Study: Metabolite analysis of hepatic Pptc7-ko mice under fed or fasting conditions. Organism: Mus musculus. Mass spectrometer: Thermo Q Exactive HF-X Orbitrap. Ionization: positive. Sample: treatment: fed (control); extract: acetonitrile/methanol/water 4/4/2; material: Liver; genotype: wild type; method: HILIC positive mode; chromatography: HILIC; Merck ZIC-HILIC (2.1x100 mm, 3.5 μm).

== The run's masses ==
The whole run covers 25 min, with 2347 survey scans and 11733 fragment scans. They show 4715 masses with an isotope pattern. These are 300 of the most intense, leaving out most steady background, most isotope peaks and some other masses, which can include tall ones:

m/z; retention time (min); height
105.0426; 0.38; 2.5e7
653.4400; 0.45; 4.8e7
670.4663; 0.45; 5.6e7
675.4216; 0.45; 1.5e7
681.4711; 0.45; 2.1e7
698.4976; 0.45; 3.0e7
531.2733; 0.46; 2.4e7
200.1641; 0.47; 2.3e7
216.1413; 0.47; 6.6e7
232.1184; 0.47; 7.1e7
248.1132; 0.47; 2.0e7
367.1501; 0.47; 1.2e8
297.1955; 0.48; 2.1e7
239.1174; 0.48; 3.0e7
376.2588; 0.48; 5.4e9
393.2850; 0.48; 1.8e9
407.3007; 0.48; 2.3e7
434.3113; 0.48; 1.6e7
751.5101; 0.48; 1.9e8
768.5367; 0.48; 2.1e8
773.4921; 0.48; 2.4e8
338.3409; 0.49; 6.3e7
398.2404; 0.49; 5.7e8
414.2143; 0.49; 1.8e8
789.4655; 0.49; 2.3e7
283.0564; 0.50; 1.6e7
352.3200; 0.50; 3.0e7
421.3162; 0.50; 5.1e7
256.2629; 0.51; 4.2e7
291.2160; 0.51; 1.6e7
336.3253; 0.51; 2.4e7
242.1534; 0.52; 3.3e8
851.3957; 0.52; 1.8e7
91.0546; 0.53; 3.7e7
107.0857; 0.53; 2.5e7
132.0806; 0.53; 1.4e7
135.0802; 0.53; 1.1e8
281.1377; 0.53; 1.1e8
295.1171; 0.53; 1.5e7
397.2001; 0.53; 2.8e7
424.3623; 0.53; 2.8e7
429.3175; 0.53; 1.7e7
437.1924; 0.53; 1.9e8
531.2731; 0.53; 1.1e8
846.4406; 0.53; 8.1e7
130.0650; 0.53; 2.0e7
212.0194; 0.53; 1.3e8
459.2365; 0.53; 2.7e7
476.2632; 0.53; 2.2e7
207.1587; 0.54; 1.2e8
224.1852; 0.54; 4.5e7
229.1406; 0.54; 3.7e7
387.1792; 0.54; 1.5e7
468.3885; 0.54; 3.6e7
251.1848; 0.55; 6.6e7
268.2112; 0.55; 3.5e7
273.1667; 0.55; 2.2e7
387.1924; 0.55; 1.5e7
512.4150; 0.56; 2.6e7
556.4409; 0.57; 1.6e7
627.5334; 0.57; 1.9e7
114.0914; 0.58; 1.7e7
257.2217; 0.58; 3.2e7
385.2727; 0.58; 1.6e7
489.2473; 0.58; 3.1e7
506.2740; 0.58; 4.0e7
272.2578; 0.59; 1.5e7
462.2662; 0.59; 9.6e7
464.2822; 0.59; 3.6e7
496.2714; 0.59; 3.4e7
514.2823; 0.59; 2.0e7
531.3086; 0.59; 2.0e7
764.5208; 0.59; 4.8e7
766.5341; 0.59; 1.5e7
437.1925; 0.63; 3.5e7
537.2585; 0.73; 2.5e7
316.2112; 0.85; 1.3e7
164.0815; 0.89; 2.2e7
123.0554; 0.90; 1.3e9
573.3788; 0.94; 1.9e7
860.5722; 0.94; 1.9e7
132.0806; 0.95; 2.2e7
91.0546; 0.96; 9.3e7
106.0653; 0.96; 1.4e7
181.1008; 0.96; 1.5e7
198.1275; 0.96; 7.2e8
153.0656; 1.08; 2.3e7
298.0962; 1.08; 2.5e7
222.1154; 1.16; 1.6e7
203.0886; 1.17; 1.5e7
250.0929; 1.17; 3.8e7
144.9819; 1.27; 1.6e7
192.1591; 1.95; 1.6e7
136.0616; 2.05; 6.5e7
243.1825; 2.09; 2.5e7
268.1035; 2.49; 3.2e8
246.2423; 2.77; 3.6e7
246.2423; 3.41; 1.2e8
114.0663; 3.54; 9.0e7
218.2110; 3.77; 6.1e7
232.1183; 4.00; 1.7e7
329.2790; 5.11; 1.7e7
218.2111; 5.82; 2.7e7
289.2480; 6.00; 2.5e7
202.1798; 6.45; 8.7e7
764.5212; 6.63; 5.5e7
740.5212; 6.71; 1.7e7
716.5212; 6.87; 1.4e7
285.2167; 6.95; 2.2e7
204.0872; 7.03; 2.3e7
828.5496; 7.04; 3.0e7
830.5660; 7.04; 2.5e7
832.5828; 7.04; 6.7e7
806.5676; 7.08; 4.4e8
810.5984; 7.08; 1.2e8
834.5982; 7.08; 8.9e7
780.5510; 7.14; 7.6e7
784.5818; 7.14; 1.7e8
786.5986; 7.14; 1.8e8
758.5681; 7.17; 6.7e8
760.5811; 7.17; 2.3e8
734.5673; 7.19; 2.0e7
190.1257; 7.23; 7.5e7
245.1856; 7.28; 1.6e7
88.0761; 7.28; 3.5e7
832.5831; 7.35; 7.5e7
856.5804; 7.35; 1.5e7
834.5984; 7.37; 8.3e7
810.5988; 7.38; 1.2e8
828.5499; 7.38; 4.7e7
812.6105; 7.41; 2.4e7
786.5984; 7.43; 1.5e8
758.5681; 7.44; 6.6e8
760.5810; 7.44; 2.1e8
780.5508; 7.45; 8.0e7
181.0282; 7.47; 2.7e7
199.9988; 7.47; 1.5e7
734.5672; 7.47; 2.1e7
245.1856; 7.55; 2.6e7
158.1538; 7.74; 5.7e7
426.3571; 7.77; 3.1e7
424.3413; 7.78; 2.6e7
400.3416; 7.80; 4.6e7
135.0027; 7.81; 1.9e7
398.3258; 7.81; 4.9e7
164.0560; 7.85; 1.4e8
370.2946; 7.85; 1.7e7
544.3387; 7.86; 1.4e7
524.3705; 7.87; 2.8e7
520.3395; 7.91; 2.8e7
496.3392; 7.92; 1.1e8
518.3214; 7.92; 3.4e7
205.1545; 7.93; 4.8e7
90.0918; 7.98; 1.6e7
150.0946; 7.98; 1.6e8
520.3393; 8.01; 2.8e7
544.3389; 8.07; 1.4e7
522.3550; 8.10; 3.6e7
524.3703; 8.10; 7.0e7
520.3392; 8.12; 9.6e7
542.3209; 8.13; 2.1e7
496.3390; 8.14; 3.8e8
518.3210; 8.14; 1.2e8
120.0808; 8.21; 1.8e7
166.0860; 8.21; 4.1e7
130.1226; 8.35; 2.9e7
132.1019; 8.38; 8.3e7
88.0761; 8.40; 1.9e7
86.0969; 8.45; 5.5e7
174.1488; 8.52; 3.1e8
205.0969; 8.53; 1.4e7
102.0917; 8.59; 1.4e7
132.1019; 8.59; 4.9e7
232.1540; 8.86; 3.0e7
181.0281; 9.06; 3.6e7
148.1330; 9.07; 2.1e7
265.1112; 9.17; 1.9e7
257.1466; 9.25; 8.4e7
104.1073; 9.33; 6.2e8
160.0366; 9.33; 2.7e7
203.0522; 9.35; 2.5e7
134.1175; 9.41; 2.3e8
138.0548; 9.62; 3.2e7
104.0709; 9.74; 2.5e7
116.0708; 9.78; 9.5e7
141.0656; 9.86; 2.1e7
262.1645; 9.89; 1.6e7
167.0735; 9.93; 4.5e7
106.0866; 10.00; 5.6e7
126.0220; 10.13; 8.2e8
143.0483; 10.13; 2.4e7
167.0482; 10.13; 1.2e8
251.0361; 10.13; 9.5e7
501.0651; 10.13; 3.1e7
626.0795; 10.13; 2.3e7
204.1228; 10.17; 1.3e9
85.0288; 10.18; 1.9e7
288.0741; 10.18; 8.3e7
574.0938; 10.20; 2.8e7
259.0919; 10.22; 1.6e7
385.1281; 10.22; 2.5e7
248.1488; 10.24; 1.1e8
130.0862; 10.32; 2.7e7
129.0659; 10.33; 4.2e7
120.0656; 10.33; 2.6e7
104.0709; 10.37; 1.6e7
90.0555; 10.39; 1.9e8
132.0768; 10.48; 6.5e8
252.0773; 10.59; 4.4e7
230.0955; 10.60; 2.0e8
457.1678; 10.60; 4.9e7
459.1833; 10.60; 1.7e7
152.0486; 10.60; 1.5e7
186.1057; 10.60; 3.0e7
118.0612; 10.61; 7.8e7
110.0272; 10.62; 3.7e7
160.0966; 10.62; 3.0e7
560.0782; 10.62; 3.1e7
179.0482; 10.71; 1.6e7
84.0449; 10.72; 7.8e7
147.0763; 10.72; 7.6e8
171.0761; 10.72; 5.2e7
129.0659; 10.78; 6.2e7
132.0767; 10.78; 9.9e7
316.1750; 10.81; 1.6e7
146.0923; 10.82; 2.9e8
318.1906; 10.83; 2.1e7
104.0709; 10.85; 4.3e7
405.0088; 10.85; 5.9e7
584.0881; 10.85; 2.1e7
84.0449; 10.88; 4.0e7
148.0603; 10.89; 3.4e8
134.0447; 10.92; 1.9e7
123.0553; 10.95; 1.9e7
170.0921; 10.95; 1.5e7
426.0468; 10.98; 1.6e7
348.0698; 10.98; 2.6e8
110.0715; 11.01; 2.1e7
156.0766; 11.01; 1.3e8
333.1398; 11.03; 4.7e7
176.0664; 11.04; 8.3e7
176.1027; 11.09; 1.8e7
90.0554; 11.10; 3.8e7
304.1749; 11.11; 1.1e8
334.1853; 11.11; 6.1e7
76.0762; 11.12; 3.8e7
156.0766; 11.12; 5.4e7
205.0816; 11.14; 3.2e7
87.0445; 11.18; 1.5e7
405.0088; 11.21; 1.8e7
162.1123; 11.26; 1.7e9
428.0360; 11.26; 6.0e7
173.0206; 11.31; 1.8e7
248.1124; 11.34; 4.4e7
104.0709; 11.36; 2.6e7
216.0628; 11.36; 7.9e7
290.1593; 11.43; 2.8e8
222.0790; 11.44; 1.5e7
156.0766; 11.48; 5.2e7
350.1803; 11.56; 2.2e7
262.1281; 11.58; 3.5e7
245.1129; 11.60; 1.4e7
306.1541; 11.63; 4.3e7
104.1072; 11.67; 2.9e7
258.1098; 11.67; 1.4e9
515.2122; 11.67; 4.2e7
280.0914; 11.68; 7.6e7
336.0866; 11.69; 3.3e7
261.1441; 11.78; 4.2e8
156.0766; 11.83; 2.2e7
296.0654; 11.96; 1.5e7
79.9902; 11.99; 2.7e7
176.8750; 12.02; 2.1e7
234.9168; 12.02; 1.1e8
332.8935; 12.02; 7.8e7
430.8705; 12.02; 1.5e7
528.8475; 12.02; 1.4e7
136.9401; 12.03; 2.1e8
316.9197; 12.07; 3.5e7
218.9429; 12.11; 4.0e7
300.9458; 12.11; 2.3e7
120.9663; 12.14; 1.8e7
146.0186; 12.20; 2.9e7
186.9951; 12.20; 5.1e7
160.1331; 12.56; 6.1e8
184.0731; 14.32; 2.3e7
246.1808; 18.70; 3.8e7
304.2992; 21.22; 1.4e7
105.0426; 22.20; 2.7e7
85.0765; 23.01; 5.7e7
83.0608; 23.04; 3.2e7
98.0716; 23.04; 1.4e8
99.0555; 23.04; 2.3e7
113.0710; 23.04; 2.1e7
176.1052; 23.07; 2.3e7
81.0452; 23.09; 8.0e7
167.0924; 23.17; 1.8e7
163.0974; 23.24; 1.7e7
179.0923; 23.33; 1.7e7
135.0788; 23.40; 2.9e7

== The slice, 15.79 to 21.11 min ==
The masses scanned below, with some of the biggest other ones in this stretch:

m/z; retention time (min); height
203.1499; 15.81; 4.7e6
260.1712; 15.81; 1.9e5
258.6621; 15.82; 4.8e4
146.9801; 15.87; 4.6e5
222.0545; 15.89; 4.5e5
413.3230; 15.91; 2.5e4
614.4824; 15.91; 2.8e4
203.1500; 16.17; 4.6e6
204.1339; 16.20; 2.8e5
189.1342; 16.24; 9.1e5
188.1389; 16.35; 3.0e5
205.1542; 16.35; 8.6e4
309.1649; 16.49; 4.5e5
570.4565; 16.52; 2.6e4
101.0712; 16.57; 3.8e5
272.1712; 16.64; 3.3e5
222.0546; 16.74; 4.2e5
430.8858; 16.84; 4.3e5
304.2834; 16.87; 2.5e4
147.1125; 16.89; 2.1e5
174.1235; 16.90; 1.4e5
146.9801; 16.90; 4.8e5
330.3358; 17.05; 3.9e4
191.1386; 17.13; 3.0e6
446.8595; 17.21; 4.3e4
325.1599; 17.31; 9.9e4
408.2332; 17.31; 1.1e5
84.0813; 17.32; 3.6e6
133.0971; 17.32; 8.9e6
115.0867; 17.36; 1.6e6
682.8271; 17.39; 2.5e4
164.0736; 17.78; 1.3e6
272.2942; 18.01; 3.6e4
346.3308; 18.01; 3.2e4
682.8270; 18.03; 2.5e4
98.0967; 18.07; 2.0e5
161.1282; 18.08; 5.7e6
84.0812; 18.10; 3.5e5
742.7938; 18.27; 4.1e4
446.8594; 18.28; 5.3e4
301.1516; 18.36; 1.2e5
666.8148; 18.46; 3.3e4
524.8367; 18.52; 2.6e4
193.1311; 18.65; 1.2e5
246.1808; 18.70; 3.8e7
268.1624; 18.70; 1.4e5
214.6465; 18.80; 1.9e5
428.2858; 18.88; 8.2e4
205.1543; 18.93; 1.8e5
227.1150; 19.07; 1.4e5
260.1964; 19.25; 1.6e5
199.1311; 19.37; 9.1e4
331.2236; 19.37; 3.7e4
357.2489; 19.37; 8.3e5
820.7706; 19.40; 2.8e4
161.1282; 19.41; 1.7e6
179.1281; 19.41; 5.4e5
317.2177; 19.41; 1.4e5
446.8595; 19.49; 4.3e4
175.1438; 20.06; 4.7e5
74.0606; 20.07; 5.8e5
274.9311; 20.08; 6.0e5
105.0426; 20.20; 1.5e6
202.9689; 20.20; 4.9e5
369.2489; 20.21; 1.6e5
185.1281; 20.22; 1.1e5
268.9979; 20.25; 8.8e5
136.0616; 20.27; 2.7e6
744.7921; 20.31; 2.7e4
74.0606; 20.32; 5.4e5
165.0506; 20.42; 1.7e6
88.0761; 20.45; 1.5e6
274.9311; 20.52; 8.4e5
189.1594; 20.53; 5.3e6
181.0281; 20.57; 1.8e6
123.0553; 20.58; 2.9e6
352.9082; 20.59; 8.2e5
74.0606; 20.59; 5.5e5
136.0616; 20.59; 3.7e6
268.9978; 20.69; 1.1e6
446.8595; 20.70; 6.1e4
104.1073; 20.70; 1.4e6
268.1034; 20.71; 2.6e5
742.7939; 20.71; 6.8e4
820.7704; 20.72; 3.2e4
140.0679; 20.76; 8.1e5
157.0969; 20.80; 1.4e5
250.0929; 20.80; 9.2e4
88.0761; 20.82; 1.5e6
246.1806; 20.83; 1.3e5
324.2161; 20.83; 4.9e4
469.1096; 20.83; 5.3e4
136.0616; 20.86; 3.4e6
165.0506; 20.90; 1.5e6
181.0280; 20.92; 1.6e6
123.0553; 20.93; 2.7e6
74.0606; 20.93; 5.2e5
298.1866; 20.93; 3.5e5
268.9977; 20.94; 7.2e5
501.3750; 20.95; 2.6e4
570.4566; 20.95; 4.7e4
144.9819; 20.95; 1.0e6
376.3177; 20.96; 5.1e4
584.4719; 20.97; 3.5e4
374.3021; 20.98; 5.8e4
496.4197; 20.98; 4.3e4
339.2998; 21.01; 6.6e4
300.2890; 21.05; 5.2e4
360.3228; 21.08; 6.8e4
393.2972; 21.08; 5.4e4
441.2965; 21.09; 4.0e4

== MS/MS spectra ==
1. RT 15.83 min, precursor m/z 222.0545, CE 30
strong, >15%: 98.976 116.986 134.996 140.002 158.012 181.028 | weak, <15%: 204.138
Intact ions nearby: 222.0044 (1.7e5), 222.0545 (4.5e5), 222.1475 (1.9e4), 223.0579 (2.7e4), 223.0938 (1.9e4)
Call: Probably not a sample metabolite as such: calcium adduct ion, CaC8H12N3O2+.

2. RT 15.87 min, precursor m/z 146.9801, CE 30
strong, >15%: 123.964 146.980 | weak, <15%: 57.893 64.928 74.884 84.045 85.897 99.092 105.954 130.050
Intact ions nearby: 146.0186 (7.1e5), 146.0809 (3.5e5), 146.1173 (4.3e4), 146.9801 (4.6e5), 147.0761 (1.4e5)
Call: Reads as inorganic or metal-containing ion.

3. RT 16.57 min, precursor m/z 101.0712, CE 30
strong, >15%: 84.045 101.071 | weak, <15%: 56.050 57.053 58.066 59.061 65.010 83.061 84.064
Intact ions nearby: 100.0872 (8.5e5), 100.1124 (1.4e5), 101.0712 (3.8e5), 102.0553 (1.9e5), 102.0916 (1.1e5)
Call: Likely formula C4H8N2O ([M+H]+, ion C4H9N2O+).
Fragment ions: 56.050 = C3H6N+ (CH3NO lost); 58.066 = C3H8N+ (HNCO lost); 59.061 = C2H7N2+ (C2H2O lost); 83.061 = C4H7N2+ (H2O lost); 84.045 = C4H6NO+ (NH3 lost); 101.071 = precursor

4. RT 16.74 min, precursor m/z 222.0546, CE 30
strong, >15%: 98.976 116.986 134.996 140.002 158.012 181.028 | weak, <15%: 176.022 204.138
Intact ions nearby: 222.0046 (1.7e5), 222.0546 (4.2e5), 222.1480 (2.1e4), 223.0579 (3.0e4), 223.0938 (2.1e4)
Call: Probably not a sample metabolite as such: calcium adduct ion, CaC8H12N3O2+.

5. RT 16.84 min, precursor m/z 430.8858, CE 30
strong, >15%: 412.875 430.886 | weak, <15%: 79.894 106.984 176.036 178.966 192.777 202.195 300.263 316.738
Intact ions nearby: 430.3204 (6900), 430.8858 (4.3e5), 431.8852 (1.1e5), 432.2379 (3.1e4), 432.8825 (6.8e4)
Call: Reads as inorganic or metal-containing ion.

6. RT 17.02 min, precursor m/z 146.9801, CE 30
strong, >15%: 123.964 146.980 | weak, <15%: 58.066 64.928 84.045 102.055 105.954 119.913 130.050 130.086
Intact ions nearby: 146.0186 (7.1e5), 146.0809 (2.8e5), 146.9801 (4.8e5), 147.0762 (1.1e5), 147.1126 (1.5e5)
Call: Reads as inorganic or metal-containing ion.

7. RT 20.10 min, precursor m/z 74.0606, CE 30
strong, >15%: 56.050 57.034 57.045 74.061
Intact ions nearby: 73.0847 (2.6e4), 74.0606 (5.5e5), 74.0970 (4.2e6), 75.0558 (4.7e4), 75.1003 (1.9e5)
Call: Best ion formula, uncertain: C3H8NO+. The spectrum may be mixed.
Possible structures for C3H7NO [M+H]+ (probability): 2-aminoprop-2-en-1-ol, C=C(N)CO 0.09; N-Methylacetamide, CNC(C)=O 0.08; Propanamide, CCC(N)=O 0.07; Aminoacetone, CC(=O)CN 0.06; 3-aminoprop-2-en-1-ol, NC=CCO 0.06; none of these 0.64
Fragment ions: 56.050 = C3H6N+ (H2O lost); 57.034 = C3H5O+ (NH3 lost); 74.061 = precursor

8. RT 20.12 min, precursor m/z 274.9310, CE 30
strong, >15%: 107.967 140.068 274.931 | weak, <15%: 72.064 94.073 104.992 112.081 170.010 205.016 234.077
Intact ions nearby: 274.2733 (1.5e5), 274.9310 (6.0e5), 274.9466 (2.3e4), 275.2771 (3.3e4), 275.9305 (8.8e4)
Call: Reads as inorganic or metal-containing ion. A better scan would help confirm this.

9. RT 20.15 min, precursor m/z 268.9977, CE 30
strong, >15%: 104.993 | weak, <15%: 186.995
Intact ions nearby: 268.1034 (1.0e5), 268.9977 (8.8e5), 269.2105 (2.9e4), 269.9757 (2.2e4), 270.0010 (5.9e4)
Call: Probably not a sample metabolite as such: salt cluster ion, C6H9O6Na4+.

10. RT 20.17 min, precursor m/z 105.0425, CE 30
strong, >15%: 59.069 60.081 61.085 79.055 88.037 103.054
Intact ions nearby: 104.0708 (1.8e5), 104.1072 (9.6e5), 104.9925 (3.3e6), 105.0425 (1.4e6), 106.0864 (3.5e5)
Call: No confident match or formula. The spectrum may be mixed.

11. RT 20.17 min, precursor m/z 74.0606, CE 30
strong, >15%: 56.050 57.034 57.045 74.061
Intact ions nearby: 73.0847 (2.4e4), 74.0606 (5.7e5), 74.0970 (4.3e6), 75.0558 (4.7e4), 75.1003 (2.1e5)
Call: Best ion formula, uncertain: C3H8NO+. The spectrum may be mixed.
Possible structures for C3H7NO [M+H]+ (probability): 2-aminoprop-2-en-1-ol, C=C(N)CO 0.09; N-Methylacetamide, CNC(C)=O 0.08; Propanamide, CCC(N)=O 0.07; Aminoacetone, CC(=O)CN 0.06; 3-aminoprop-2-en-1-ol, NC=CCO 0.06; none of these 0.64
Fragment ions: 56.050 = C3H6N+ (H2O lost); 57.034 = C3H5O+ (NH3 lost); 74.061 = precursor

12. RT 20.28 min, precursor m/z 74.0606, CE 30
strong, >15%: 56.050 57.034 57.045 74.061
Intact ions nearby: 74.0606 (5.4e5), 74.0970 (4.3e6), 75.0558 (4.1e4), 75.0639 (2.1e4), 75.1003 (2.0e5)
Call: Best ion formula, uncertain: C3H8NO+. The spectrum may be mixed.
Possible structures for C3H7NO [M+H]+ (probability): 2-aminoprop-2-en-1-ol, C=C(N)CO 0.09; N-Methylacetamide, CNC(C)=O 0.08; Propanamide, CCC(N)=O 0.07; Aminoacetone, CC(=O)CN 0.06; 3-aminoprop-2-en-1-ol, NC=CCO 0.06; none of these 0.64
Fragment ions: 56.050 = C3H6N+ (H2O lost); 57.034 = C3H5O+ (NH3 lost); 74.061 = precursor

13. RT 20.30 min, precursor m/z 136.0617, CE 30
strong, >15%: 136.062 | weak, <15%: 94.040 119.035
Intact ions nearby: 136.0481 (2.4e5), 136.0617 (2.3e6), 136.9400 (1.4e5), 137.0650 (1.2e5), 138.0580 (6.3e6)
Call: The ion is C5H6N5+.
Fragment ions: 94.040 = C4H4N3+ (CH2N2 lost); 119.035 = C5H3N4+ (NH3 lost); 136.062 = precursor

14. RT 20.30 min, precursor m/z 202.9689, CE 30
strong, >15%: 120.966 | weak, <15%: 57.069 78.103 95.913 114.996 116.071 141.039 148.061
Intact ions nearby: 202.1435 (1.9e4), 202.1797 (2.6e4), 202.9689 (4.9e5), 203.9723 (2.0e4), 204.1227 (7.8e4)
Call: Probably not a sample metabolite as such: salt cluster ion, C2H6O6PNa2+. A better scan would help confirm this.

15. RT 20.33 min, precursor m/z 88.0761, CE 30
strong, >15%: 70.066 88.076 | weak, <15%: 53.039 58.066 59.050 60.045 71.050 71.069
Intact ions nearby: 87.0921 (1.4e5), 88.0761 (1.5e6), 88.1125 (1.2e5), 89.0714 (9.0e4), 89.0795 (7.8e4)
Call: Likely formula C4H9NO ([M+H]+, ion C4H10NO+).
Possible structures for C4H9NO [M+H]+ (probability): 3-aminobut-3-en-2-ol, C=C(N)C(C)O 0.12; 1-aminobut-3-en-1-ol, C=CCC(N)O 0.04; 2-methylazetidin-2-ol, CC1(O)CCN1 0.04; none of these 0.80
Fragment ions: 53.039 = C4H5+ (H2O + NH3 lost); 59.050 = C3H7O+ (CH3N lost); 60.045 = C2H6NO+ (C2H4 lost); 70.066 = C4H8N+ (H2O lost); 71.050 = C4H7O+ (NH3 lost); 88.076 = precursor

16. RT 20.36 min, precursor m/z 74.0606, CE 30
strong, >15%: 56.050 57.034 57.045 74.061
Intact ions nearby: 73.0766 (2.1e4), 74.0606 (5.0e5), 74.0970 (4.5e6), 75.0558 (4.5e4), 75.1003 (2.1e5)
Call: Best ion formula, uncertain: C3H8NO+. The spectrum may be mixed.
Possible structures for C3H7NO [M+H]+ (probability): 2-aminoprop-2-en-1-ol, C=C(N)CO 0.09; N-Methylacetamide, CNC(C)=O 0.08; Propanamide, CCC(N)=O 0.07; Aminoacetone, CC(=O)CN 0.06; 3-aminoprop-2-en-1-ol, NC=CCO 0.06; none of these 0.64
Fragment ions: 56.050 = C3H6N+ (H2O lost); 57.034 = C3H5O+ (NH3 lost); 74.061 = precursor

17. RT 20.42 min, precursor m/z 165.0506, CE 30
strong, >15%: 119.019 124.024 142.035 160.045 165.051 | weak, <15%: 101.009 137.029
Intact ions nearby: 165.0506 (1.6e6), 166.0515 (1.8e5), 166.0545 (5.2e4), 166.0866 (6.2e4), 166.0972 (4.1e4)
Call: Probably not a sample metabolite as such: magnesium adduct ion, MgC6H9N2O2+.

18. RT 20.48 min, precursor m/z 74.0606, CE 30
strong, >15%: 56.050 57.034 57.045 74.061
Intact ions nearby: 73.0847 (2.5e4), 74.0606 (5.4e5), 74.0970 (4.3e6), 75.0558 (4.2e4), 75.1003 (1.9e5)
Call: Best ion formula, uncertain: C3H8NO+. The spectrum may be mixed.
Possible structures for C3H7NO [M+H]+ (probability): 2-aminoprop-2-en-1-ol, C=C(N)CO 0.09; N-Methylacetamide, CNC(C)=O 0.08; Propanamide, CCC(N)=O 0.07; Aminoacetone, CC(=O)CN 0.06; 3-aminoprop-2-en-1-ol, NC=CCO 0.06; none of these 0.64
Fragment ions: 56.050 = C3H6N+ (H2O lost); 57.034 = C3H5O+ (NH3 lost); 74.061 = precursor

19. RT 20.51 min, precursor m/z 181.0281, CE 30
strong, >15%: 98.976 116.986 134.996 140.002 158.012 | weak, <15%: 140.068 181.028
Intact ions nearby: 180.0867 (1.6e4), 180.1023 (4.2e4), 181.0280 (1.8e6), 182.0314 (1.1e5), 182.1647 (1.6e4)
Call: Probably not a sample metabolite as such: calcium adduct ion, CaC6H9N2O2+.

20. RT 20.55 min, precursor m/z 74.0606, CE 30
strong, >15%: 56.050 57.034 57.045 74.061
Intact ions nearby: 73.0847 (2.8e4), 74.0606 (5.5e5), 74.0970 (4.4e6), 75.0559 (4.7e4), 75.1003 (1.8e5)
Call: Best ion formula, uncertain: C3H8NO+. The spectrum may be mixed.
Possible structures for C3H7NO [M+H]+ (probability): 2-aminoprop-2-en-1-ol, C=C(N)CO 0.09; N-Methylacetamide, CNC(C)=O 0.08; Propanamide, CCC(N)=O 0.07; Aminoacetone, CC(=O)CN 0.06; 3-aminoprop-2-en-1-ol, NC=CCO 0.06; none of these 0.64
Fragment ions: 56.050 = C3H6N+ (H2O lost); 57.034 = C3H5O+ (NH3 lost); 74.061 = precursor

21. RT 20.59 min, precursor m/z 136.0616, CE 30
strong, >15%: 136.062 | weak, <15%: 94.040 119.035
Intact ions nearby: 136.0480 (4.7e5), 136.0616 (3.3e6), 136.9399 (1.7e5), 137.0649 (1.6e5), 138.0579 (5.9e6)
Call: The ion is C5H6N5+.
Fragment ions: 94.040 = C4H4N3+ (CH2N2 lost); 119.035 = C5H3N4+ (NH3 lost); 136.062 = precursor

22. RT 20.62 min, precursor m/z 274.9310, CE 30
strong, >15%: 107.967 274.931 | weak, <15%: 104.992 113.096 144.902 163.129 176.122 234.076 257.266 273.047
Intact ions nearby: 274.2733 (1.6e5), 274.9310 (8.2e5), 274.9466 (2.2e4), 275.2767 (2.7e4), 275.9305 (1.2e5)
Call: Reads as inorganic or metal-containing ion. A better scan would help confirm this.

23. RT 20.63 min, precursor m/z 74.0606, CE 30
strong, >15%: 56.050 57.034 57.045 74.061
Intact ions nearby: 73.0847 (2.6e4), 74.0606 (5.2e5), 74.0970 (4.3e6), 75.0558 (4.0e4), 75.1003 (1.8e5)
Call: Best ion formula, uncertain: C3H8NO+. The spectrum may be mixed.
Possible structures for C3H7NO [M+H]+ (probability): 2-aminoprop-2-en-1-ol, C=C(N)CO 0.09; N-Methylacetamide, CNC(C)=O 0.08; Propanamide, CCC(N)=O 0.07; Aminoacetone, CC(=O)CN 0.06; 3-aminoprop-2-en-1-ol, NC=CCO 0.06; none of these 0.64
Fragment ions: 56.050 = C3H6N+ (H2O lost); 57.034 = C3H5O+ (NH3 lost); 74.061 = precursor

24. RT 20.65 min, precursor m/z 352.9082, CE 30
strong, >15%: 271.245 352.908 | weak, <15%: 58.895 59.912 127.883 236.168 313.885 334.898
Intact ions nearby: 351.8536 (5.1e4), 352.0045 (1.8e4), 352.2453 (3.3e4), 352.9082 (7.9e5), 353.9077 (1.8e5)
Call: Reads as inorganic or metal-containing ion.

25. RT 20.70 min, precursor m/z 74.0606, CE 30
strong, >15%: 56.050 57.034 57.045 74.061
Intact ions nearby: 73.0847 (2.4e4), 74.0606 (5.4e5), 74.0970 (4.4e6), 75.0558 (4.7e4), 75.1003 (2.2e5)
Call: Best ion formula, uncertain: C3H8NO+. The spectrum may be mixed.
Possible structures for C3H7NO [M+H]+ (probability): 2-aminoprop-2-en-1-ol, C=C(N)CO 0.09; N-Methylacetamide, CNC(C)=O 0.08; Propanamide, CCC(N)=O 0.07; Aminoacetone, CC(=O)CN 0.06; 3-aminoprop-2-en-1-ol, NC=CCO 0.06; none of these 0.64
Fragment ions: 56.050 = C3H6N+ (H2O lost); 57.034 = C3H5O+ (NH3 lost); 74.061 = precursor

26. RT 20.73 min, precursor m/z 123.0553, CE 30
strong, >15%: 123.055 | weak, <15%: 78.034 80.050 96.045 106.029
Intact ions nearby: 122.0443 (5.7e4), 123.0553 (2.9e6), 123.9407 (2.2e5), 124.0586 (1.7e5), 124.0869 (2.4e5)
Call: [M+H]+ of C6H6N2O; best candidate, uncertain: Nicotinamide, NC(=O)c1cccnc1. Likely class: Pyridines and derivatives.
Possible structures for C6H6N2O [M+H]+ (probability): Nicotinamide, NC(=O)c1cccnc1 0.65; none of these 0.35
Fragment ions: 78.034 = C5H4N+ (CH3NO lost); 80.050 = C5H6N+ (HNCO lost); 96.045 = C5H6NO+ (HCN lost); 106.029 = C6H4NO+ (NH3 lost); 123.055 = precursor

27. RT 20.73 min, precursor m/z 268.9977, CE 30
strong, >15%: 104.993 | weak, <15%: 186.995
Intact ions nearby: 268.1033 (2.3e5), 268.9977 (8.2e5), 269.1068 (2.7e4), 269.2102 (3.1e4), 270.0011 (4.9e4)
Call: Probably not a sample metabolite as such: salt cluster ion, C6H9O6Na4+.

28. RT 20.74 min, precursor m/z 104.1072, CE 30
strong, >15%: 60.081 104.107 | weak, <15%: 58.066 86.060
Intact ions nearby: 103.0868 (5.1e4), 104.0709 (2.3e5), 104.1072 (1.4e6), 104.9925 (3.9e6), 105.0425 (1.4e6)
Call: Likely Choline, C[N+](C)(C)CCO (C5H14NO, [M]+). A better scan would help confirm this.
Possible structures for C5H14NO [M]+ (probability): Choline, C[N+](C)(C)CCO 0.87; none of these 0.13
Fragment ions: 58.066 = C3H8N+ dimethyliminium; 60.081 = C3H10N+ protonated trimethylamine; 104.107 = precursor

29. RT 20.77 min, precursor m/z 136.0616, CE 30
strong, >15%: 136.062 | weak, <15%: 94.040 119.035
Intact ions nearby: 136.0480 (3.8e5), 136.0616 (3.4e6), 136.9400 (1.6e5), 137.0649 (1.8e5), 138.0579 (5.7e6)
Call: The ion is C5H6N5+.
Fragment ions: 94.040 = C4H4N3+ (CH2N2 lost); 119.035 = C5H3N4+ (NH3 lost); 136.062 = precursor

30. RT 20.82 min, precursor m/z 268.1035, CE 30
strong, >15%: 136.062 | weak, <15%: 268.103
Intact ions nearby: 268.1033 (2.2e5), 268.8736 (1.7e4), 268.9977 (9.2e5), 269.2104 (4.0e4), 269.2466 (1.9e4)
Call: The ion is C10H14N5O4+.
Possible structures for C10H13N5O4 [M+H]+ (probability): 2-(hydroxymethyl)-5-(2-imino-1H-purin-9-yl)oxolane-3,4-diol, N=c1nc2c(c[nH]1)ncn2C1OC(CO)C(O)C1O 0.22; 2-(6-aminopurin-9-yl)-5-methoxyoxolane-3,4-diol, COC1OC(n2cnc3c(N)ncnc32)C(O)C1O 0.10; Adenosine, Nc1ncnc2c1ncn2C1OC(CO)C(O)C1O 0.09; Nc1nncc2c1ncn2C1OC(CO)C(O)C1O 0.05; 2-(6-aminopurin-9-yl)oxane-3,4,5-triol, Nc1ncnc2c1ncn2C1OCC(O)C(O)C1O 0.04; none of these 0.50
Fragment ions: 136.062 = C5H6N5+ (C5H8O4 lost); 268.103 = precursor

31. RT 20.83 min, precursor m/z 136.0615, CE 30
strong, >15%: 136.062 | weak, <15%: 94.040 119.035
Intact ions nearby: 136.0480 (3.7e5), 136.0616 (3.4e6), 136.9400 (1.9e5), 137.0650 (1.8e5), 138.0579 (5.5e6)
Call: The ion is C5H6N5+. Possibly formed in the source.
Fragment ions: 94.040 = C4H4N3+ (CH2N2 lost); 119.035 = C5H3N4+ (NH3 lost); 136.062 = precursor

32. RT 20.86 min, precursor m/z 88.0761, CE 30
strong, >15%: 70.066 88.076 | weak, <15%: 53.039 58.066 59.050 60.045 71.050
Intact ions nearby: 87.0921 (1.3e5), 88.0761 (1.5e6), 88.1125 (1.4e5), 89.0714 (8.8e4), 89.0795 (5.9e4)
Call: Likely formula C4H9NO ([M+H]+, ion C4H10NO+).
Possible structures for C4H9NO [M+H]+ (probability): 3-aminobut-3-en-2-ol, C=C(N)C(C)O 0.12; 1-aminobut-3-en-1-ol, C=CCC(N)O 0.04; 2-methylazetidin-2-ol, CC1(O)CCN1 0.04; none of these 0.80
Fragment ions: 53.039 = C4H5+ (H2O + NH3 lost); 59.050 = C3H7O+ (CH3N lost); 60.045 = C2H6NO+ (C2H4 lost); 70.066 = C4H8N+ (H2O lost); 71.050 = C4H7O+ (NH3 lost); 88.076 = precursor

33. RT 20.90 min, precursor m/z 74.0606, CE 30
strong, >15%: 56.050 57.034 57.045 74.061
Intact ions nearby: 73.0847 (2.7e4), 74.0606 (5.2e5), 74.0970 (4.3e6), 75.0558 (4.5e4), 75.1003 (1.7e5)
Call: Best ion formula, uncertain: C3H8NO+. The spectrum may be mixed.
Possible structures for C3H7NO [M+H]+ (probability): 2-aminoprop-2-en-1-ol, C=C(N)CO 0.09; N-Methylacetamide, CNC(C)=O 0.08; Propanamide, CCC(N)=O 0.07; Aminoacetone, CC(=O)CN 0.06; 3-aminoprop-2-en-1-ol, NC=CCO 0.06; none of these 0.64
Fragment ions: 56.050 = C3H6N+ (H2O lost); 57.034 = C3H5O+ (NH3 lost); 74.061 = precursor

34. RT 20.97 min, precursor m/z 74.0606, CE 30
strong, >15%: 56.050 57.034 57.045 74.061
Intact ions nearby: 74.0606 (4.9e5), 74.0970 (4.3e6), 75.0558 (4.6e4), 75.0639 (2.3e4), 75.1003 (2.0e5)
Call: Best ion formula, uncertain: C3H8NO+. The spectrum may be mixed.
Possible structures for C3H7NO [M+H]+ (probability): 2-aminoprop-2-en-1-ol, C=C(N)CO 0.09; N-Methylacetamide, CNC(C)=O 0.08; Propanamide, CCC(N)=O 0.07; Aminoacetone, CC(=O)CN 0.06; 3-aminoprop-2-en-1-ol, NC=CCO 0.06; none of these 0.64
Fragment ions: 56.050 = C3H6N+ (H2O lost); 57.034 = C3H5O+ (NH3 lost); 74.061 = precursor

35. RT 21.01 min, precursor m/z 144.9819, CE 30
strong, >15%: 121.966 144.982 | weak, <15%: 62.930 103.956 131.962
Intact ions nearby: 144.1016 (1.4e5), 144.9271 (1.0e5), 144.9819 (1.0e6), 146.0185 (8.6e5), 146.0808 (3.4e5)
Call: Reads as inorganic or metal-containing ion.

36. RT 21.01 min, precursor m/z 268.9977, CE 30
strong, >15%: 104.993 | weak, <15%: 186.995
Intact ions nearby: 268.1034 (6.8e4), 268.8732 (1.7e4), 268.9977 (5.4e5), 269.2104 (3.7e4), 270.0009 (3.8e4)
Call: Probably not a sample metabolite as such: salt cluster ion, C6H9O6Na4+.

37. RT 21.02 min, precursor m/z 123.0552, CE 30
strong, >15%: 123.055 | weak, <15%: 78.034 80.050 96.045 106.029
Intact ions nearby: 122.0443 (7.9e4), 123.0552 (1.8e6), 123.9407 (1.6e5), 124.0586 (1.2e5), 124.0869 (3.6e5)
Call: [M+H]+ of C6H6N2O; best candidate, uncertain: Nicotinamide, NC(=O)c1cccnc1.
Possible structures for C6H6N2O [M+H]+ (probability): Nicotinamide, NC(=O)c1cccnc1 0.65; none of these 0.35
Fragment ions: 78.034 = C5H4N+ (CH3NO lost); 80.050 = C5H6N+ (HNCO lost); 96.045 = C5H6NO+ (HCN lost); 106.029 = C6H4NO+ (NH3 lost); 123.055 = precursor

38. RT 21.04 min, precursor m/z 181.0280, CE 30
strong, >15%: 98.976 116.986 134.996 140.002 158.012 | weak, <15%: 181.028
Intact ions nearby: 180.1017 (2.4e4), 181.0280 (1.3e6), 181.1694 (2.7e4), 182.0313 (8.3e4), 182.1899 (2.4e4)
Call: Probably not a sample metabolite as such: calcium adduct ion, CaC6H9N2O2+.

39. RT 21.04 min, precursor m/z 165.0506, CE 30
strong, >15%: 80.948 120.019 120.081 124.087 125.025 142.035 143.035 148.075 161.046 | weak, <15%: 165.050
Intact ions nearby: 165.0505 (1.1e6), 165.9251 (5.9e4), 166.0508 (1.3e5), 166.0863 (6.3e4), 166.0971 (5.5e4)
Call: Probably not a sample metabolite as such: magnesium adduct ion, MgC6H9N2O2+. A better scan would help confirm this.

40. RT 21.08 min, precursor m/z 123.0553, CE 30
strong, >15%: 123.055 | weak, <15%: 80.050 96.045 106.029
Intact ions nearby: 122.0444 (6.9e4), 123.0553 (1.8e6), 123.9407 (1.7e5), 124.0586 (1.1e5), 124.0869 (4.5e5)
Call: Likely Nicotinamide, NC(=O)c1cccnc1 (C6H6N2O, [M+H]+). Likely class: Pyridines and derivatives.
Possible structures for C6H6N2O [M+H]+ (probability): Nicotinamide, NC(=O)c1cccnc1 0.73; none of these 0.27
Fragment ions: 80.050 = C5H6N+ (HNCO lost); 96.045 = C5H6NO+ (HCN lost); 106.029 = C6H4NO+ (NH3 lost); 123.055 = precursor

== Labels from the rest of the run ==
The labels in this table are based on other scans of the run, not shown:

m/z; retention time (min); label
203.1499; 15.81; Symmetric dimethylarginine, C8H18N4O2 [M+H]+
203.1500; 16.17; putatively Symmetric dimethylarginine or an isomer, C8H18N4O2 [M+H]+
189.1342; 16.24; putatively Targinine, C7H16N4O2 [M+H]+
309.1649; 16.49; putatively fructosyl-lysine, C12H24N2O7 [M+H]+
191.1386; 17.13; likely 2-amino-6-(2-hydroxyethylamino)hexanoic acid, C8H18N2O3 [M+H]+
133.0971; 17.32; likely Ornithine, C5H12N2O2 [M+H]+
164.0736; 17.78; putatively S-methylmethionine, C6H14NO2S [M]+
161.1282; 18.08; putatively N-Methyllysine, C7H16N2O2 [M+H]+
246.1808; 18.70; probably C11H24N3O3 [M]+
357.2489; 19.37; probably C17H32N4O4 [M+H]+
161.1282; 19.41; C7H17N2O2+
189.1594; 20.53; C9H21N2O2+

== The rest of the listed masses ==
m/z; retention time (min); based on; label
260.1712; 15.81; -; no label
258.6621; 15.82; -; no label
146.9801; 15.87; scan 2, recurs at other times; probably an inorganic or metal-containing ion (perhaps background, or a peak's tail)
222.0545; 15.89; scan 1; probably a calcium adduct ion
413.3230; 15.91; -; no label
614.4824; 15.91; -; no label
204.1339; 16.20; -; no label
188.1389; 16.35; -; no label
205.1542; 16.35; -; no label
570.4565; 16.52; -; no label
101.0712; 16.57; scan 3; probably C4H8N2O [M+H]+
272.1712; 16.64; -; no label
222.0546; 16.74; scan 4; probably a calcium adduct ion
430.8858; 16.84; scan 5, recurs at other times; probably an inorganic or metal-containing ion (perhaps background, or a peak's tail)
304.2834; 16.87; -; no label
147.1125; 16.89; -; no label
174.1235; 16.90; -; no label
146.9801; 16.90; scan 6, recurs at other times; probably an inorganic or metal-containing ion (perhaps background, or a peak's tail)
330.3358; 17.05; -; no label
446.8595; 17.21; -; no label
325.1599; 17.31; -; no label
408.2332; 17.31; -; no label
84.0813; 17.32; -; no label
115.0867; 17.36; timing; probably [M+H-H2O]+ of the molecule that gives 133.0971 (likely Ornithine)
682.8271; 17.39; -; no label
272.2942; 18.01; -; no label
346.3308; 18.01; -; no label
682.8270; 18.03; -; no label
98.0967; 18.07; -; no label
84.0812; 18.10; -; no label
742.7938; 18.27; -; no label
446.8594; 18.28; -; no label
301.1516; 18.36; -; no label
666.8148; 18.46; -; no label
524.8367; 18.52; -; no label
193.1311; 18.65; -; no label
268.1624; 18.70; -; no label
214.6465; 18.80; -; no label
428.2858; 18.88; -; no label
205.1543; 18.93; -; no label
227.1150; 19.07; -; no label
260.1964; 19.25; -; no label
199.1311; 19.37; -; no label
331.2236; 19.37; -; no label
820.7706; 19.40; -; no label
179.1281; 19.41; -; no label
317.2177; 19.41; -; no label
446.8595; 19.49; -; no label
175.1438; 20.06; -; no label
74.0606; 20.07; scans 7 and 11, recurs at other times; tentatively C3H8NO+ (the spectrum may be mixed) (perhaps background, or a peak's tail)
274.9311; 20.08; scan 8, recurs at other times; probably an inorganic or metal-containing ion (perhaps background, or a peak's tail)
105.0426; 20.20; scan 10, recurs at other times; no label (perhaps background, or a peak's tail)
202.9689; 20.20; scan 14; probably a salt cluster ion
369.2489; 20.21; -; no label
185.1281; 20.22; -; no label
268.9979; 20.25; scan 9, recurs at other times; probably a salt cluster ion (perhaps background, or a peak's tail)
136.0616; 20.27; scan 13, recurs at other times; C5H6N5+ (perhaps background, or a peak's tail)
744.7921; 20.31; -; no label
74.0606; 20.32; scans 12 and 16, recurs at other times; tentatively C3H8NO+ (the spectrum may be mixed) (perhaps background, or a peak's tail)
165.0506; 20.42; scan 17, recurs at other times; probably a magnesium adduct ion (perhaps background, or a peak's tail)
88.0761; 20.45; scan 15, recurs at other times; probably C4H9NO [M+H]+ (perhaps background, or a peak's tail)
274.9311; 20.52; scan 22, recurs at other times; probably an inorganic or metal-containing ion (perhaps background, or a peak's tail)
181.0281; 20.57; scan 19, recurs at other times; probably a calcium adduct ion (perhaps background, or a peak's tail)
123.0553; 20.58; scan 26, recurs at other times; tentatively Nicotinamide, C6H6N2O [M+H]+ (perhaps background, or a peak's tail)
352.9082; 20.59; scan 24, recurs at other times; probably an inorganic or metal-containing ion (perhaps background, or a peak's tail)
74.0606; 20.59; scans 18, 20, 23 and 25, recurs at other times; tentatively C3H8NO+ (the spectrum may be mixed) (perhaps background, or a peak's tail)
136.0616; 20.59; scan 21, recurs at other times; C5H6N5+ (perhaps background, or a peak's tail)
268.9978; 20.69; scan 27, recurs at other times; probably a salt cluster ion (perhaps background, or a peak's tail)
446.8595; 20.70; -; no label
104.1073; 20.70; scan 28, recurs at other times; likely Choline, C5H14NO [M]+ (perhaps background, or a peak's tail)
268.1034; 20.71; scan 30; C10H14N5O4+
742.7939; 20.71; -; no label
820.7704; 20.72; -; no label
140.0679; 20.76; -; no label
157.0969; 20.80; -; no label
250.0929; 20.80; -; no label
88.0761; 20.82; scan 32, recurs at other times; probably C4H9NO [M+H]+ (perhaps background, or a peak's tail)
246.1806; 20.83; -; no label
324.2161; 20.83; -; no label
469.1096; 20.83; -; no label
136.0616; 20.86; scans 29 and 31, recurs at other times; C5H6N5+ (perhaps background, or a peak's tail)
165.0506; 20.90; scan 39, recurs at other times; probably a magnesium adduct ion (perhaps background, or a peak's tail)
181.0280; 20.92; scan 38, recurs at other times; probably a calcium adduct ion (perhaps background, or a peak's tail)
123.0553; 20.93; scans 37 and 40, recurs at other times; likely Nicotinamide, C6H6N2O [M+H]+ (perhaps background, or a peak's tail)
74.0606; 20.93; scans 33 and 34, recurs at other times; tentatively C3H8NO+ (the spectrum may be mixed) (perhaps background, or a peak's tail)
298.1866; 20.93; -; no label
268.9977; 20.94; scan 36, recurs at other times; probably a salt cluster ion (perhaps background, or a peak's tail)
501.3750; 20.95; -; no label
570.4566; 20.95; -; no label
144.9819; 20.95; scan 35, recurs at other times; probably an inorganic or metal-containing ion (perhaps background, or a peak's tail)
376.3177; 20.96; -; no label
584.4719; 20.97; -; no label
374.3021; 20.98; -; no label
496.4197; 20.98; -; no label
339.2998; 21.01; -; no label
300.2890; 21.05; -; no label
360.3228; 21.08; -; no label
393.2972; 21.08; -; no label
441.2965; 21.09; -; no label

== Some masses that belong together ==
- At 17.32 min, 2 masses probably come from one molecule, likely Ornithine (C5H12N2O2): 133.0971 [M+H]+ and 115.0867 [M+H-H2O]+.